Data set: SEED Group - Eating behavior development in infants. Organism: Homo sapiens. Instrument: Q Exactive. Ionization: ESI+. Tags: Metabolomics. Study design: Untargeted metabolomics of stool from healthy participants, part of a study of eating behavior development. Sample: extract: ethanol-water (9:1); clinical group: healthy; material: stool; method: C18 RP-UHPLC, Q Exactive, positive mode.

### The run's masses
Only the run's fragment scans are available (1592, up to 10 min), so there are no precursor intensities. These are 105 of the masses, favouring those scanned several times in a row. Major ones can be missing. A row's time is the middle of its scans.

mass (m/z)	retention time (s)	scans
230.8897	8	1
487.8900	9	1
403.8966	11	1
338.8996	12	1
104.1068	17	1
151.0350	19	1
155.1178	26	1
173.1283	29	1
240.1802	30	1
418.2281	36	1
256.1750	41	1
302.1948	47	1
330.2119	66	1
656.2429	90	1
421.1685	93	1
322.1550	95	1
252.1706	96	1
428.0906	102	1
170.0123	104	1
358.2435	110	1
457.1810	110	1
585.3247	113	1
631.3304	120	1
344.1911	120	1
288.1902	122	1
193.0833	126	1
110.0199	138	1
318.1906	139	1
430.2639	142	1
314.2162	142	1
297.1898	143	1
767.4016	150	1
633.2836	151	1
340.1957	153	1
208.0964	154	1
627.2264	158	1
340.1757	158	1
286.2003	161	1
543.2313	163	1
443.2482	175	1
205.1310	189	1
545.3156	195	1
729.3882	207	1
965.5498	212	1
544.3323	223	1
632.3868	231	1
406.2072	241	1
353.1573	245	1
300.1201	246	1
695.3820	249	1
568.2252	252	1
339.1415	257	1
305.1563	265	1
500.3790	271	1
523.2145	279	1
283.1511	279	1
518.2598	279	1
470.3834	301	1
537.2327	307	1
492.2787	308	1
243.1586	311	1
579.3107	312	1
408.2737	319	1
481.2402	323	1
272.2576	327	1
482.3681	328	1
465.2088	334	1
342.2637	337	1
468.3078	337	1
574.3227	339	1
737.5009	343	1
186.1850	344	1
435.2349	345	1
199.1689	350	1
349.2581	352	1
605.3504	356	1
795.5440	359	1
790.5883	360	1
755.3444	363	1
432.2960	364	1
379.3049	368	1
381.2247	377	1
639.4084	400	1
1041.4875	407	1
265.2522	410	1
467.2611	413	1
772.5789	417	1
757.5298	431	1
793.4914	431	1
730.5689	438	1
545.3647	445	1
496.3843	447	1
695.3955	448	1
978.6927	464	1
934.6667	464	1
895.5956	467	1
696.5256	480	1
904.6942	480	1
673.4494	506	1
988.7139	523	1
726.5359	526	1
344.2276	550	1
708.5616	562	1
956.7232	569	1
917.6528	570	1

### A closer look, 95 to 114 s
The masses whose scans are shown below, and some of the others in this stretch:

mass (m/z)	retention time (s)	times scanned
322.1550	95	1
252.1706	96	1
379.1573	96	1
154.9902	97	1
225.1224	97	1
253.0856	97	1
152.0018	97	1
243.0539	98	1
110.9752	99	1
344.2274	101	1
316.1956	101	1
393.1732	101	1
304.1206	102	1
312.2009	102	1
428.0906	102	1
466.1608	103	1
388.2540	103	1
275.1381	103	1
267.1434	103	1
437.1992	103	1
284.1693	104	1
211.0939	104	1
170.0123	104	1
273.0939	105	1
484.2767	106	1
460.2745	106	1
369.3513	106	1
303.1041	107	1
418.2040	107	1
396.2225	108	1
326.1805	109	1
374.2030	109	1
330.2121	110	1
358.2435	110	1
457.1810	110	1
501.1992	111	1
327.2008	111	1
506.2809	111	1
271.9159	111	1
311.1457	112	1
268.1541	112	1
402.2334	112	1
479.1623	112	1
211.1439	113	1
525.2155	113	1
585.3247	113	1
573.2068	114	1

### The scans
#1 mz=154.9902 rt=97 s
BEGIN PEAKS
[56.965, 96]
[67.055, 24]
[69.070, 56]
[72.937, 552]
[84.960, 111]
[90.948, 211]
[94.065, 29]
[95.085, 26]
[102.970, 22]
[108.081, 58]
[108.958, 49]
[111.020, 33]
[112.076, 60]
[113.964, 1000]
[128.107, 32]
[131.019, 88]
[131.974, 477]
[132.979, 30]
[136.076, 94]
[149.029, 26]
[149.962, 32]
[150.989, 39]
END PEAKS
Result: Likely inorganic or metal-containing ion.

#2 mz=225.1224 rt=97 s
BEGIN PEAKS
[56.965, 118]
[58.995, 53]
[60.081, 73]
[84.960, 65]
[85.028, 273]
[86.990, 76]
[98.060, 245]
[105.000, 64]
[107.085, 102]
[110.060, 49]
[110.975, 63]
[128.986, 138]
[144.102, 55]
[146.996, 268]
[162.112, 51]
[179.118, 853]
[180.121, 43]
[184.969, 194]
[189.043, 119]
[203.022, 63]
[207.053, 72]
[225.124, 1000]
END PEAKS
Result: Best ion formula, uncertain: C11H17N2O3+. This scan alone may not settle the call.
Fragment ions: 225.124: C11H17N2O3+ (precursor); 179.118: C10H15N2O+ (CH2O2 lost); 144.102: C7H14NO2+ (C4H3NO lost); 110.060: C6H8NO+; 107.085: C8H11+; 98.060: C5H8NO+; 85.028: C4H5O2+; 60.081: C3H10N+

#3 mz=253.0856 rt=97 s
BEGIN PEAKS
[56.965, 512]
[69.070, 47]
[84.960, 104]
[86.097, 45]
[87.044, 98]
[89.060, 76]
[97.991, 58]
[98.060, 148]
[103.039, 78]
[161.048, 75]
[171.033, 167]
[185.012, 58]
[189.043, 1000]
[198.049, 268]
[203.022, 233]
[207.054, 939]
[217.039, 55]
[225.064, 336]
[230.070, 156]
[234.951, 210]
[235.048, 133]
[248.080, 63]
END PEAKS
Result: Probably not a sample metabolite as such: calcium adduct ion, CaC10H17N2O3+.

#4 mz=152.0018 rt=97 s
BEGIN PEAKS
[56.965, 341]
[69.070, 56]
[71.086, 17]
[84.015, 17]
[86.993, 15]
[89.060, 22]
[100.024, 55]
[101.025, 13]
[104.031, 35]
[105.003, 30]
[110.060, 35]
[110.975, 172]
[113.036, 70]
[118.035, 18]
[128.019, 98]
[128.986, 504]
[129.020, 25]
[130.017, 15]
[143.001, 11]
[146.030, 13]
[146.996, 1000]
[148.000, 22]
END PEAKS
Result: Likely metal adduct ion.

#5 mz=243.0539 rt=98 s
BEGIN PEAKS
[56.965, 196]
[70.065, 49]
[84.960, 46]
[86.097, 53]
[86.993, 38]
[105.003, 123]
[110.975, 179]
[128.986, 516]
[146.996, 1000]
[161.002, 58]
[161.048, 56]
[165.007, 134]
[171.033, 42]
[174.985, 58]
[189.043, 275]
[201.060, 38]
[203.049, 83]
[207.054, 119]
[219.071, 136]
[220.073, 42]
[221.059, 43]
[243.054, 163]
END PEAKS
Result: Losses from the precursor: C6H6 to 165.007. Ranked ion formulas (unconfirmed): C8H11N4O3S+ 0.71. Top candidate: [M+H]+ of C8H10N4O3S. If C8H11N4O3S+: assigned ions: 203.049 C7H11N2O3S+, 189.043 C5H9N4O2S+, 171.033 C5H7N4OS+, 161.048 C4H9N4OS+, 161.002 C4H5N2O3S+, 70.065 C4H8N+. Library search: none.

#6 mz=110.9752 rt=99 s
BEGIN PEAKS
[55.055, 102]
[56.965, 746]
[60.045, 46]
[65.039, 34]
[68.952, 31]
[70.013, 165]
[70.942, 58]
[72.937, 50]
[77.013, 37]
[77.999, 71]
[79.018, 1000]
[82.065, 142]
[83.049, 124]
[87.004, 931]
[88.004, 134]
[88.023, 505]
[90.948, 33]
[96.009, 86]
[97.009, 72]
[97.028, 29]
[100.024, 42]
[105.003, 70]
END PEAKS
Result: No confident formula. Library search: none.

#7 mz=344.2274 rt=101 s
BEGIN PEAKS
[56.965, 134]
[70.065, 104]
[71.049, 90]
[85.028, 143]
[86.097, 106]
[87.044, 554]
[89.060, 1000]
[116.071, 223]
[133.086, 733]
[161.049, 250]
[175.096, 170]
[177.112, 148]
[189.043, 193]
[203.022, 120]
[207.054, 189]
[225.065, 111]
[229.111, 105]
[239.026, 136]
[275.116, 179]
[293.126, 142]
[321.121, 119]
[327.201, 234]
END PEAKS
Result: Composition C14H34NO8+; not identified further.
Fragment ions: 327.201: C14H31O8+ (NH3 lost); 177.112: C8H17O4+; 175.096: C8H15O4+; 89.060: C4H9O2+; 87.044: C4H7O2+; 85.028: C4H5O2+; 71.049: C4H7O+

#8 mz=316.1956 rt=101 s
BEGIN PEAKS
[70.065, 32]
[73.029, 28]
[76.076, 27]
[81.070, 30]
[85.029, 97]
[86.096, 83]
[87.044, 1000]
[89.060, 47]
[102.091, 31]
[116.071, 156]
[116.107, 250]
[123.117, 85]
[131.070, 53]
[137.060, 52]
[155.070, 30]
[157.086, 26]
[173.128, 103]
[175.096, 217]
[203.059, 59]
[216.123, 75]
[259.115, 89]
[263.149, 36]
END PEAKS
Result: Small ions: 173.128 C8H17N2O2+, 131.070 C6H11O3+, 123.117 C9H15+, 116.107 C6H14NO+, 116.071 C5H10NO2+, 87.044 C4H7O2+, 86.096 C5H12N+, 85.029 C4H5O2+. No confident formula. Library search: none.

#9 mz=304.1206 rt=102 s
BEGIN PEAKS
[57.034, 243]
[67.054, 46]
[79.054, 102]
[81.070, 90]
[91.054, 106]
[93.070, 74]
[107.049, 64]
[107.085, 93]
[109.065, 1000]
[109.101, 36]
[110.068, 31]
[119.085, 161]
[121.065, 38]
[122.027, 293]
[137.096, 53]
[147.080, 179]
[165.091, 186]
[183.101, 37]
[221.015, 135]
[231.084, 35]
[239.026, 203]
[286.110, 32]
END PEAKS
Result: C13H22NO5S+; most likely C13H21NO5S as [M+H]+. No structure assigned.
Fragment ions: 165.091: C10H13O2+; 147.080: C10H11O+; 137.096: C9H13O+; 122.027: C3H8NO2S+; 119.085: C9H11+; 109.065: C7H9O+; 107.085: C8H11+; 107.049: C7H7O+; 93.070: C7H9+; 91.054: C7H7+; 81.070: C6H9+; 79.054: C6H7+; 67.054: C5H7+; 57.034: C3H5O+

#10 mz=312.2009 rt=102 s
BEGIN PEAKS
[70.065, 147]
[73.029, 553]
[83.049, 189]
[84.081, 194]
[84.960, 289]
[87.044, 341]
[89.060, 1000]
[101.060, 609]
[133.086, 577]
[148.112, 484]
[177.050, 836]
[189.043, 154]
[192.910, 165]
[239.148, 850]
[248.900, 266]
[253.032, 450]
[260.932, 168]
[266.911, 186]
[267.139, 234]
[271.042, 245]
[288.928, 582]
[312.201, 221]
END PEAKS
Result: Composition C13H30NO7+; not identified further. This scan alone may not settle the call.
Fragment ions: 312.201: C13H30NO7+ (precursor); 239.148: C10H23O6+ (C3H7NO lost); 101.060: C5H9O2+; 89.060: C4H9O2+; 87.044: C4H7O2+; 83.049: C5H7O+; 73.029: C3H5O2+

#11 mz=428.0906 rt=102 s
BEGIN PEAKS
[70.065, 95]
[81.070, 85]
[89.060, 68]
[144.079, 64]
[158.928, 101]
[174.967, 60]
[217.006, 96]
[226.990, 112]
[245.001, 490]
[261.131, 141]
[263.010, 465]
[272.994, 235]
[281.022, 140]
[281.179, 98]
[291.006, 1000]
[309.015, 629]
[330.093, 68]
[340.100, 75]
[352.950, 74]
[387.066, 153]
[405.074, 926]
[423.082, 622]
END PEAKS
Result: Small ions: 89.060 C4H9O2+, 81.070 C6H9+, 70.065 C4H8N+. No confident formula. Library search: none.

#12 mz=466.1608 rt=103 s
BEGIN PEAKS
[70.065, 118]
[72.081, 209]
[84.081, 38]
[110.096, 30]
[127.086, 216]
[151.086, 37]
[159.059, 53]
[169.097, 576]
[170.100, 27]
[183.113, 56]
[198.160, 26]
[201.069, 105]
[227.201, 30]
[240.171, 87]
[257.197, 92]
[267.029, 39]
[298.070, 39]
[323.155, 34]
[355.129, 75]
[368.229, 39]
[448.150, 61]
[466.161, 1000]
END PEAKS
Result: Losses from the precursor: H2O to 448.150. Small ions: 169.097 C8H13N2O2+, 151.086 C8H11N2O+, 127.086 C6H11N2O+, 110.096 C7H12N+, 84.081 C5H10N+, 72.081 C4H10N+, 70.065 C4H8N+. Ranked ion formulas (unconfirmed): C19H29N3NaO7S+ 0.12. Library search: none.

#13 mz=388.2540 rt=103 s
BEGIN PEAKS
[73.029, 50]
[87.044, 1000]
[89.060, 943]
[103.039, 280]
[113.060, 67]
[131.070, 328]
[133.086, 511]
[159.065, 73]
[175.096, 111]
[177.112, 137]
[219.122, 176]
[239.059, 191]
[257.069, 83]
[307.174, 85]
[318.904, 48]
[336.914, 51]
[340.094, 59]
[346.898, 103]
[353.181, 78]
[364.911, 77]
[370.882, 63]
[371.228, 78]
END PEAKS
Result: [M+NH4]+ of C16H34O9; best candidate, uncertain: Octaethylene glycol, OCCOCCOCCOCCOCCOCCOCCOCCO.
Fragment ions: 371.228: C16H35O9+ (NH3 lost); 307.174: C14H27O7+; 177.112: C8H17O4+; 175.096: C8H15O4+; 159.065: C7H11O4+; 131.070: C6H11O3+; 113.060: C6H9O2+; 103.039: C4H7O3+; 89.060: C4H9O2+; 87.044: C4H7O2+; 73.029: C3H5O2+
Ranked candidates for C16H34O9 [M+NH4]+: Octaethylene glycol, OCCOCCOCCOCCOCCOCCOCCOCCO, p=0.60; not listed, p=0.40

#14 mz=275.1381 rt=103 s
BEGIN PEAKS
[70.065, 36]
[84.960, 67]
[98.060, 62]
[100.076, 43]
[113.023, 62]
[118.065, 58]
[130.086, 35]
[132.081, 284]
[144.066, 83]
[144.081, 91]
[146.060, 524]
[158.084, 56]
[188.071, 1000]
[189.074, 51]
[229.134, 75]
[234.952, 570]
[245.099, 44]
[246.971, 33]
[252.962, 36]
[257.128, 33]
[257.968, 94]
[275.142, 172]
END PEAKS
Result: [M+H]+ of C15H18N2O3; a weak lead is 3-(1H-indol-3-yl)-2-(2-methylpropanamido)propanoic acid, CC(C)C(=O)NC(Cc1c[nH]c2ccccc12)C(=O)O or something close to it.
Fragment ions: 275.142: C15H19N2O3+ (precursor); 229.134: C14H17N2O+ (CH2O2 lost); 188.071: C11H10NO2+ (C4H9NO lost); 146.060: C9H8NO+; 144.081: C10H10N+; 144.066: C6H10NO3+; 132.081: C9H10N+; 118.065: C8H8N+; 113.023: C5H5O3+; 100.076: C5H10NO+; 98.060: C5H8NO+

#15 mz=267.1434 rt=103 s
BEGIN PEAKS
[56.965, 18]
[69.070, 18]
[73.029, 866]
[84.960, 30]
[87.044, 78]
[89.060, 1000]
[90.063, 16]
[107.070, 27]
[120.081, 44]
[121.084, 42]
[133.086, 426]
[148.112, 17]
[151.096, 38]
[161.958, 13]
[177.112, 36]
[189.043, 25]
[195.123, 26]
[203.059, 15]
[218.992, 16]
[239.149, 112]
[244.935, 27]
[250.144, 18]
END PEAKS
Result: C11H23O7+; most likely C11H22O7 as [M+H]+. No structure assigned.
Fragment ions: 239.149: C10H23O6+ (CO lost); 89.060: C4H9O2+; 87.044: C4H7O2+; 73.029: C3H5O2+
Ranked candidates for C11H22O7 [M+H]+: O=COCCOCCOCCOCCOCCO (in silico), p=0.22; not listed, p=0.78

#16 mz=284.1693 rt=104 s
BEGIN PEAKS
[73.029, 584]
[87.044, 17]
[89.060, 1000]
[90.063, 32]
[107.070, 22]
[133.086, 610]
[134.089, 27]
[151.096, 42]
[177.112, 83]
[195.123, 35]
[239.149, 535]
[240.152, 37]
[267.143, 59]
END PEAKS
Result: Comes out with scan 15, and together they fit one molecule, C11H22O7, as [M+H]+ there and [M+NH4]+ here. The ion is then C11H26NO7+.
Fragment ions: 267.143: C11H23O7+ (NH3 lost); 239.149: C10H23O6+ (CH3NO lost); 177.112: C8H17O4+; 151.096: C6H15O4+; 89.060: C4H9O2+; 73.029: C3H5O2+
Ranked candidates for C11H22O7 [M+NH4]+: O=COCCOCCOCCOCCOCCO (in silico), p=0.21; not listed, p=0.79

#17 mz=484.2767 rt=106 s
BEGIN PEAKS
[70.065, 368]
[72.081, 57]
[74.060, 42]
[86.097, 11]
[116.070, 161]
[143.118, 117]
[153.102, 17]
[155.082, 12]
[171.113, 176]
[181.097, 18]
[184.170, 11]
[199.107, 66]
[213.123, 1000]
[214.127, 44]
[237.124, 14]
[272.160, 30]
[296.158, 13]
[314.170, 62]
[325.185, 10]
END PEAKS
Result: C22H38N5O7+; most likely C22H37N5O7 as [M+H]+. No structure assigned. Class: Polypeptides.
Fragment ions: 314.170: C14H24N3O5+; 213.123: C10H17N2O3+; 199.107: C9H15N2O3+; 171.113: C8H15N2O2+; 143.118: C7H15N2O+; 116.070: C5H10NO2+; 74.060: C3H8NO+; 72.081: C4H10N+; 70.065: C4H8N+
Ranked candidates for C22H37N5O7 [M+H]+: CC(N)C(=O)NC(C(=O)NC(C(=O)N1CCCC1C(=O)N1CCCC1C(=O)O)C(C)O)C(C)C (in silico), p=0.16; not listed, p=0.84

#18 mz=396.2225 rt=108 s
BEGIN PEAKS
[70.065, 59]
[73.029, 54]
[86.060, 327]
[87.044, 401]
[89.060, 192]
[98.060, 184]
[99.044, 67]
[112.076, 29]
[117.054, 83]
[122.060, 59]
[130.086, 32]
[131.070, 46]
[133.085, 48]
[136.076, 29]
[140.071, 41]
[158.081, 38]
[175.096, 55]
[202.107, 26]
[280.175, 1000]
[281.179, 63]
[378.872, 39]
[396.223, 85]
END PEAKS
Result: Best ion formula, uncertain: C17H34NO9+. This ion alone may not settle the call.
Fragment ions: 396.223: C17H34NO9+ (precursor); 280.175: C12H26NO6+; 175.096: C8H15O4+; 140.071: C7H10NO2+; 131.070: C6H11O3+; 122.060: C7H8NO+; 117.054: C5H9O3+; 99.044: C5H7O2+; 98.060: C5H8NO+; 89.060: C4H9O2+; 87.044: C4H7O2+; 86.060: C4H8NO+; 73.029: C3H5O2+; 70.065: C4H8N+

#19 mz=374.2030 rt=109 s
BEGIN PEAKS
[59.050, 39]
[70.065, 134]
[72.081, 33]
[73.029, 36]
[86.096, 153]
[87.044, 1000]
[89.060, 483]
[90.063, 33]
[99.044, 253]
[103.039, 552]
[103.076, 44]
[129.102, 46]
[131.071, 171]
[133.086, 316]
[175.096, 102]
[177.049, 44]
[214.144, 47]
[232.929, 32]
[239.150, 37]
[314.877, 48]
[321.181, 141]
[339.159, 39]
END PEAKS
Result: Best ion formula, uncertain: C14H32NO10+.
Fragment ions: 214.144: C11H20NO3+; 175.096: C8H15O4+; 131.071: C6H11O3+; 103.076: C5H11O2+; 103.039: C4H7O3+; 99.044: C5H7O2+; 89.060: C4H9O2+; 87.044: C4H7O2+

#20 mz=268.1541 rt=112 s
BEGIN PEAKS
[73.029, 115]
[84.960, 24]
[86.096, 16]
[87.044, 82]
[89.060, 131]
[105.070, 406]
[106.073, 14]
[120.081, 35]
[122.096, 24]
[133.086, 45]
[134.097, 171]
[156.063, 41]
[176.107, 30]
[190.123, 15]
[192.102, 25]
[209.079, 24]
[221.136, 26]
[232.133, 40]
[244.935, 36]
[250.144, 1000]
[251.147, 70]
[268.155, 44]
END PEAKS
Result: C14H22NO4+; most likely C14H21NO4 as [M+H]+. No structure assigned.
Fragment ions: 268.155: C14H22NO4+ (precursor); 250.144: C14H20NO3+ (H2O lost); 232.133: C14H18NO2+ (2 H2O lost); 134.097: C9H12N+; 105.070: C8H9+; 87.044: C4H7O2+; 73.029: C3H5O2+
Ranked candidates for C14H21NO4 [M+H]+: CC1OC(O)C(NCCc2ccccc2)C(O)C1O (in silico), p=0.11; 2-methyl-6-(2-phenylethylamino)oxane-3,4,5-triol, CC1OC(NCCc2ccccc2)C(O)C(O)C1O, p=0.05; not listed, p=0.84

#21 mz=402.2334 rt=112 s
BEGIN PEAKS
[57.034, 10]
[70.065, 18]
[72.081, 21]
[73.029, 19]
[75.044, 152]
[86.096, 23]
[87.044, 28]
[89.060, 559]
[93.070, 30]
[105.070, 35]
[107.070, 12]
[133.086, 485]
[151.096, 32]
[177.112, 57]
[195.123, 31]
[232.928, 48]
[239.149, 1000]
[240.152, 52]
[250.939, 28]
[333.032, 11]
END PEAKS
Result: C16H36NO10+; most likely C16H32O10 as [M+NH4]+. No structure assigned.
Fragment ions: 239.149: C10H23O6+; 177.112: C8H17O4+; 89.060: C4H9O2+; 75.044: C3H7O2+

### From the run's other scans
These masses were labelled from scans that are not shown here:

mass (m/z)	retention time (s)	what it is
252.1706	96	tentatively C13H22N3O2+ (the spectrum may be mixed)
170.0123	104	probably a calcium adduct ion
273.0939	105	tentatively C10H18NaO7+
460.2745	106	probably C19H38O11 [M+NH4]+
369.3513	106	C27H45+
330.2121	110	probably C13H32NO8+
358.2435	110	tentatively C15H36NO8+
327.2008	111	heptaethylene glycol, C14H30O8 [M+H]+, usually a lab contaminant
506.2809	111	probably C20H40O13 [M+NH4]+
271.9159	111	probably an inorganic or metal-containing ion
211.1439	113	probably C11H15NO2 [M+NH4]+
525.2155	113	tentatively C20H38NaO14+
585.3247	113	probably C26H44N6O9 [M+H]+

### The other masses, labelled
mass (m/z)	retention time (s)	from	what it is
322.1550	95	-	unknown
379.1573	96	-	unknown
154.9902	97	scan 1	probably an inorganic or metal-containing ion
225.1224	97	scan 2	tentatively C11H17N2O3+
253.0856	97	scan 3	probably a calcium adduct ion
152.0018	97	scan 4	probably a metal adduct ion
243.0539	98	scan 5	unknown
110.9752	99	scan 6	unknown
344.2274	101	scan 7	C14H34NO8+
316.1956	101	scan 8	unknown
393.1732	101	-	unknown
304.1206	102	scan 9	probably C13H21NO5S [M+H]+
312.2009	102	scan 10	probably C13H30NO7+
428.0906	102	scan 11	unknown
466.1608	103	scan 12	unknown
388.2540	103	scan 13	tentatively Octaethylene glycol, C16H34O9 [M+NH4]+, usually a lab contaminant
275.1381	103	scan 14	tentatively 3-(1H-indol-3-yl)-2-(2-methylpropanamido)propanoic acid or an isomer, C15H18N2O3 [M+H]+
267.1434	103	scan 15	probably C11H22O7 [M+H]+
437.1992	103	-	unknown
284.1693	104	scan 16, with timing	probably [M+NH4]+ of the molecule that gives 267.1434 (C11H22O7)
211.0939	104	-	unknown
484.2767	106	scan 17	probably C22H37N5O7 [M+H]+
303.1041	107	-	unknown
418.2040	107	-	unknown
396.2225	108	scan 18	tentatively C17H34NO9+
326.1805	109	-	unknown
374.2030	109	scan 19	tentatively C14H32NO10+
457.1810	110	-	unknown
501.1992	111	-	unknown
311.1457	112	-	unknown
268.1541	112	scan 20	probably C14H21NO4 [M+H]+
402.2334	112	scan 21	probably C16H32O10 [M+NH4]+
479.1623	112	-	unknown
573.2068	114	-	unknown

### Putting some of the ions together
- At 103 s, 2 masses probably come from one molecule, C11H22O7: 267.1434 [M+H]+ and 284.1693 [M+NH4]+.